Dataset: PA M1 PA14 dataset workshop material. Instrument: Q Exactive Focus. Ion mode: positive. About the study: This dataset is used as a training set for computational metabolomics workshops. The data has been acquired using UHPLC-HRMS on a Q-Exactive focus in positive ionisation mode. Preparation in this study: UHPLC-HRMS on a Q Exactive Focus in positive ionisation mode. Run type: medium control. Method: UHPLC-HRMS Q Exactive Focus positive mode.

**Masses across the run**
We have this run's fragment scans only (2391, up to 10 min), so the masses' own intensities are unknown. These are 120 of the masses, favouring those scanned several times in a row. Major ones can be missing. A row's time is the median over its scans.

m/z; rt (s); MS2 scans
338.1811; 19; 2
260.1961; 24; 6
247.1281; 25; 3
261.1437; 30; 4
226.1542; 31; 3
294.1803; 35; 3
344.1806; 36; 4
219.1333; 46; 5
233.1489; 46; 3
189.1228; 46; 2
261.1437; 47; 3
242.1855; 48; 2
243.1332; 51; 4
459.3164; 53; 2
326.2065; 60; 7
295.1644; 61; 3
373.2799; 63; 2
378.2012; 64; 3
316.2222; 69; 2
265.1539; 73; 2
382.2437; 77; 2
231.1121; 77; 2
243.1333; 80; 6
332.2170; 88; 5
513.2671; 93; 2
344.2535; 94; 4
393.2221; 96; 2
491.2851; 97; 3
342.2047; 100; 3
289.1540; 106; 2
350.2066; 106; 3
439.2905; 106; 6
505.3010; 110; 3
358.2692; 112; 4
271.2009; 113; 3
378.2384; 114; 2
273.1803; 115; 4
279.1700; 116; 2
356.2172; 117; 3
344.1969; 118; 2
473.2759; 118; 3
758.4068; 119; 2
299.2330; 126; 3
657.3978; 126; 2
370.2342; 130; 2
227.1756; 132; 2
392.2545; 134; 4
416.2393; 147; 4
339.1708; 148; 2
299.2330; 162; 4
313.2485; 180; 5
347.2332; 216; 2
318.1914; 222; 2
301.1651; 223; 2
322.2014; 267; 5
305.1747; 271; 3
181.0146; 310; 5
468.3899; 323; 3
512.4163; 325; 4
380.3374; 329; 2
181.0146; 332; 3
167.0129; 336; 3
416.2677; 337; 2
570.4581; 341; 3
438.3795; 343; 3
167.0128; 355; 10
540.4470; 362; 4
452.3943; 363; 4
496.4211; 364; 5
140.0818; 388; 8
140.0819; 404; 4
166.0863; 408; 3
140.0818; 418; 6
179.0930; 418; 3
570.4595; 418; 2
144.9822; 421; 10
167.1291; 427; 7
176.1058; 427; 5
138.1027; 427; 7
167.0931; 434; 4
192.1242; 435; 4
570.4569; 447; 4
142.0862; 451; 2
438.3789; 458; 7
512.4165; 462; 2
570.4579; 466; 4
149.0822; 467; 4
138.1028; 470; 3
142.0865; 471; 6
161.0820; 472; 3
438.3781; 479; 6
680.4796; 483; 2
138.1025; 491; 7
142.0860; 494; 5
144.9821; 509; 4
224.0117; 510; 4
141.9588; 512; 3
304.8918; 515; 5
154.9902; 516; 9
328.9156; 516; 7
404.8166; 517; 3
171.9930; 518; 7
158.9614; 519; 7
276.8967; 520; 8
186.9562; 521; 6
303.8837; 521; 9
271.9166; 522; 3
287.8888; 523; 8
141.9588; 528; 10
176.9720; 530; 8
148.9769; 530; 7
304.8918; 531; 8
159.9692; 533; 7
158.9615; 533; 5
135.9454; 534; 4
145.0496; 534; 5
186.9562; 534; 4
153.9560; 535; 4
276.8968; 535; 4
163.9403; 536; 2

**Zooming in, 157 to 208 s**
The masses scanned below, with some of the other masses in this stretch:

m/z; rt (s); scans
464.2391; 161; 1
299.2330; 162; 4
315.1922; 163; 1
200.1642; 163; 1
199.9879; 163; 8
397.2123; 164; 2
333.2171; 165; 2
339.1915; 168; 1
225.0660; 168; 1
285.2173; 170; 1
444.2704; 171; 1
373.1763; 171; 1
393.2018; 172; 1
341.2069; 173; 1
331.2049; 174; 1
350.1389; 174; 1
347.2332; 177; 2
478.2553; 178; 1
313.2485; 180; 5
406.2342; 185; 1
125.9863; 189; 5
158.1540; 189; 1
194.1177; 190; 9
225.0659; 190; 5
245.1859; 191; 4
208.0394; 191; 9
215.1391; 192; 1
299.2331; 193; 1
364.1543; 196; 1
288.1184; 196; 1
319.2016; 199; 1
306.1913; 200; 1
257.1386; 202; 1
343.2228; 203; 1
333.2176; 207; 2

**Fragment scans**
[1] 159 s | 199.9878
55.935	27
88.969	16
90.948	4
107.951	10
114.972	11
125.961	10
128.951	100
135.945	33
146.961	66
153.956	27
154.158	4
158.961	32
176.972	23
Reads as inorganic or metal-containing ion.

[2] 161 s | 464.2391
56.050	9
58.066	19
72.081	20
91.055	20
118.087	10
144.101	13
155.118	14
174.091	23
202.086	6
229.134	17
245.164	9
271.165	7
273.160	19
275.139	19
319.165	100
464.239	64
C23H34N3O7+; most likely C23H33N3O7 as [M+H]+. No structure assigned.
Assigned peaks:
56.050 C3H6N+
58.066 C3H8N+
72.081 C4H10N+
91.055 C7H7+
118.087 C5H12NO2+
144.101 C7H14NO2+
155.118 C8H15N2O+
174.091 C11H12NO+
202.086 C12H12NO2+
229.134 C14H17N2O+
245.164 C15H21N2O+
271.165 C13H23N2O4+
273.160 C16H21N2O2+
275.139 C15H19N2O3+
319.165 C17H23N2O4+
464.239 C23H34N3O7+ (precursor)

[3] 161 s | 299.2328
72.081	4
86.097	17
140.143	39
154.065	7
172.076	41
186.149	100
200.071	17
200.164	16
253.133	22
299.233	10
By mass alone: 140.143 C9H18N+, 86.097 C5H12N+. No formula scored well. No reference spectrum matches.

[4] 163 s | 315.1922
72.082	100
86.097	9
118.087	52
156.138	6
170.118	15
By mass alone: 170.118 C9H16NO2+, 156.138 C9H18NO+, 118.087 C5H12NO2+. No formula scored well. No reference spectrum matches.

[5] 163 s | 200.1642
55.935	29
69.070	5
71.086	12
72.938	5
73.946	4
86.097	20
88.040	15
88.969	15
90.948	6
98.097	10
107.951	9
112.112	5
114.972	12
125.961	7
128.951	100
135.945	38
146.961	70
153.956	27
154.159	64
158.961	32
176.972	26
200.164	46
Tentative composition C11H22NO2+. Some main peaks are unassigned, so the spectrum may be mixed.

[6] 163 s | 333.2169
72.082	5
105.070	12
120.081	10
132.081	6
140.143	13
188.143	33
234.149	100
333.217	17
C19H29N2O3+; most likely C19H28N2O3 as [M+H]+. No structure assigned. Class: Carboxylic acids and derivatives.
Assigned peaks:
72.082 C4H10N+
105.070 C8H9+
120.081 C8H10N+
132.081 C9H10N+
140.143 C9H18N+
188.143 C13H18N+
234.149 C14H20NO2+
333.217 C19H29N2O3+ (precursor)
Candidates for C19H28N2O3 [M+H]+, with the chance of each:
CC(C)CC(NC(Cc1ccccc1)C(=O)O)C(=O)N1CCCC1 (in silico): 15%
CC(C)CC(NC(Cc1ccccc1)C(=O)N1CCCC1)C(=O)O (in silico): 3%
other: 82%

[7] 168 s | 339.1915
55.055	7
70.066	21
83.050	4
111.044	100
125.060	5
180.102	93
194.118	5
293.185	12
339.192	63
C17H27N2O5+; most likely C17H26N2O5 as [M+H]+. No structure assigned. Class: Carboxylic acids and derivatives.
Assigned peaks:
55.055 C4H7+
70.066 C4H8N+
83.050 C5H7O+
111.044 C6H7O2+
125.060 C7H9O2+
180.102 C10H14NO2+
194.118 C11H16NO2+
293.185 C16H25N2O3+
339.192 C17H27N2O5+ (precursor)

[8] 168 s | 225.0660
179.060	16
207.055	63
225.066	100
[M+H]+ of C13H8N2O2, probably phenazine-1-carboxylic acid, O=C(O)c1cccc2nc3ccccc3nc12. Class: Diazanaphthalenes.
Assigned peaks:
179.060 C12H7N2+
207.055 C13H7N2O+
225.066 C13H9N2O2+ (precursor)
Candidates for C13H8N2O2 [M+H]+, with the chance of each:
phenazine-1-carboxylic acid, O=C(O)c1cccc2nc3ccccc3nc12: 90%
other: 10%

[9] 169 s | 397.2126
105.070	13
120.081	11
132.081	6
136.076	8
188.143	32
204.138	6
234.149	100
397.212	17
C23H29N2O4+; most likely C23H28N2O4 as [M+H]+. No structure assigned.
Assigned peaks:
105.070 C8H9+
120.081 C8H10N+
132.081 C9H10N+
136.076 C8H10NO+
188.143 C13H18N+
204.138 C13H18NO+
234.149 C14H20NO2+
397.212 C23H29N2O4+ (precursor)

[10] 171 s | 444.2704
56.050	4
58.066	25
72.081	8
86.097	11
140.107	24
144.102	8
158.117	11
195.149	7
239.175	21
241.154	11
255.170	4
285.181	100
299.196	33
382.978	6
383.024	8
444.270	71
C21H38N3O7+; most likely C21H37N3O7 as [M+H]+. No structure assigned. This scan alone may not settle the call.
Assigned peaks:
56.050 C3H6N+
58.066 C3H8N+
72.081 C4H10N+
86.097 C5H12N+
140.107 C8H14NO+
144.102 C7H14NO2+
158.117 C8H16NO2+
195.149 C11H19N2O+
239.175 C13H23N2O2+
241.154 C12H21N2O3+
255.170 C13H23N2O3+
285.181 C14H25N2O4+
299.196 C15H27N2O4+
444.270 C21H38N3O7+ (precursor)

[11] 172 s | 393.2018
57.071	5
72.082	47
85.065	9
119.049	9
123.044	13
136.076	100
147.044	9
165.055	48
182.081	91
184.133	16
C20H29N2O6+; most likely C20H28N2O6 as [M+H]+. No structure assigned. Class: Carboxylic acids and derivatives.
Assigned peaks:
57.071 C4H9+
72.082 C4H10N+
85.065 C5H9O+
119.049 C8H7O+
123.044 C7H7O2+
136.076 C8H10NO+
147.044 C9H7O2+
165.055 C9H9O3+
182.081 C9H12NO3+
184.133 C10H18NO2+

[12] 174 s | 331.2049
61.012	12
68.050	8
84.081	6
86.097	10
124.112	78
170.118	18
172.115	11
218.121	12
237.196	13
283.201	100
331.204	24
Tentative composition C16H31N2O3S+.
Assigned peaks:
61.012 C2H5S+
68.050 C4H6N+
84.081 C5H10N+
86.097 C5H12N+
124.112 C8H14N+
170.118 C9H16NO2+
172.115 C9H18NS+
218.121 C10H20NO2S+
237.196 C14H25N2O+
283.201 C15H27N2O3+
331.204 C16H31N2O3S+ (precursor)

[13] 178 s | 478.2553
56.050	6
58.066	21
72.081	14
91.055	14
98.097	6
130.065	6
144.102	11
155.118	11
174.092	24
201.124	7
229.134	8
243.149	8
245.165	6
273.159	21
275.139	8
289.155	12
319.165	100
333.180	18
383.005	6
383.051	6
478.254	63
By mass alone: 155.118 C8H15N2O+, 144.102 C7H14NO2+, 130.065 C9H8N+, 98.097 C6H12N+. No formula scored well. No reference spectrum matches.

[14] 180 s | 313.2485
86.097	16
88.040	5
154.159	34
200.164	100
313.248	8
Tentative composition C17H33N2O3+.
Assigned peaks:
86.097 C5H12N+
88.040 C3H6NO2+
154.159 C10H20N+
200.164 C11H22NO2+
313.248 C17H33N2O3+ (precursor)

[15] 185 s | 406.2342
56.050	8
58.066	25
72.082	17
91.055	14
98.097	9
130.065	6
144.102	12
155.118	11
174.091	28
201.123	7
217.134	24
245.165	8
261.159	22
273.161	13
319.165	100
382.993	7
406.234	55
By mass alone: 155.118 C8H15N2O+, 144.102 C7H14NO2+, 130.065 C9H8N+, 98.097 C6H12N+, 91.055 C7H7+. No formula scored well. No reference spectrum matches.

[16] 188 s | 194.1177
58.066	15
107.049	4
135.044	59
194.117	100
[M]+ of C11H16NO2; best candidate, uncertain: (4-carboxyphenyl)methyl-trimethylazanium, C[N+](C)(C)Cc1ccc(C(=O)O)cc1.
Assigned peaks:
58.066 C3H8N+
107.049 C7H7O+
135.044 C8H7O2+
194.117 C11H16NO2+ (precursor)
Candidates for C11H16NO2 [M]+, with the chance of each:
(4-carboxyphenyl)methyl-trimethylazanium, C[N+](C)(C)Cc1ccc(C(=O)O)cc1: 58%
(3-carboxyphenyl)methyl-trimethylazanium, C[N+](C)(C)Cc1cccc(C(=O)O)c1: 6%
other: 36%

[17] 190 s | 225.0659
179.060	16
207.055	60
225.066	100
[M+H]+ of C13H8N2O2, probably phenazine-1-carboxylic acid, O=C(O)c1cccc2nc3ccccc3nc12.
Assigned peaks:
179.060 C12H7N2+
207.055 C13H7N2O+
225.066 C13H9N2O2+ (precursor)
Candidates for C13H8N2O2 [M+H]+, with the chance of each:
phenazine-1-carboxylic acid, O=C(O)c1cccc2nc3ccccc3nc12: 90%
other: 10%

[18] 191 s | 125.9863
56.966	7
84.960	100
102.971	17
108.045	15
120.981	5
Likely calcium adduct ion: CaC3H4NO2+.

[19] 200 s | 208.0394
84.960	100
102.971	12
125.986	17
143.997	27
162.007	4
Likely calcium adduct ion: CaC7H10N3O2+.

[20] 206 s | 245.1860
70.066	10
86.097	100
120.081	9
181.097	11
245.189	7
Tentatively H-Leu-Ile-OH, CCC(C)C(NC(=O)C(N)CC(C)C)C(=O)O or a related isomer (C12H24N2O3, [M+H]+). Class: Carboxylic acids and derivatives.
Assigned peaks:
70.066 C4H8N+
86.097 C5H12N+
120.081 C8H10N+

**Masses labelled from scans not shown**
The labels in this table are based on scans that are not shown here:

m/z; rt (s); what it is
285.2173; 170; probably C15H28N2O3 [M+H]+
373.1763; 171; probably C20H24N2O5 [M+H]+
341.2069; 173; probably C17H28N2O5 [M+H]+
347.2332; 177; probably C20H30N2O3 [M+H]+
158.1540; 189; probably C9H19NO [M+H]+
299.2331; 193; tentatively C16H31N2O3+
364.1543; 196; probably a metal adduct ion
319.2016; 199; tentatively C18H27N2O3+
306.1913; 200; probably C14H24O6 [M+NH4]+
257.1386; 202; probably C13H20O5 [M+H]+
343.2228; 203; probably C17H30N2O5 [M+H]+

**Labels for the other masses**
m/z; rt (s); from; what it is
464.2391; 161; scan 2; probably C23H33N3O7 [M+H]+
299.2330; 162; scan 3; unknown
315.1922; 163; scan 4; unknown
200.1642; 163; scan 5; tentatively C11H22NO2+ (the spectrum may be mixed)
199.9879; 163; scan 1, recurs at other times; probably an inorganic or metal-containing ion (perhaps background, or a peak's tail)
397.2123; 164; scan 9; probably C23H28N2O4 [M+H]+
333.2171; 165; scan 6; probably C19H28N2O3 [M+H]+
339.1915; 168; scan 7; probably C17H26N2O5 [M+H]+
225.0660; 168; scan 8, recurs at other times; likely phenazine-1-carboxylic acid, C13H8N2O2 [M+H]+ (perhaps background, or a peak's tail)
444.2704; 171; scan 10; probably C21H37N3O7 [M+H]+
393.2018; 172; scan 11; probably C20H28N2O6 [M+H]+
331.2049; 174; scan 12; tentatively C16H31N2O3S+
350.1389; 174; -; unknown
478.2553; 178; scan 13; unknown
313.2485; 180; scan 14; tentatively C17H33N2O3+
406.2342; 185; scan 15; unknown
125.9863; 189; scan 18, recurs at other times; probably a calcium adduct ion (perhaps background, or a peak's tail)
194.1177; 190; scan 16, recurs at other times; tentatively (4-carboxyphenyl)methyl-trimethylazanium, C11H16NO2 [M]+, usually a lab contaminant (perhaps background, or a peak's tail)
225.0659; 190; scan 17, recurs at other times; likely phenazine-1-carboxylic acid, C13H8N2O2 [M+H]+ (perhaps background, or a peak's tail)
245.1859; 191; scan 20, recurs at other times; tentatively H-Leu-Ile-OH or an isomer, C12H24N2O3 [M+H]+ (perhaps background, or a peak's tail)
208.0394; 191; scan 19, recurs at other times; probably a calcium adduct ion (perhaps background, or a peak's tail)
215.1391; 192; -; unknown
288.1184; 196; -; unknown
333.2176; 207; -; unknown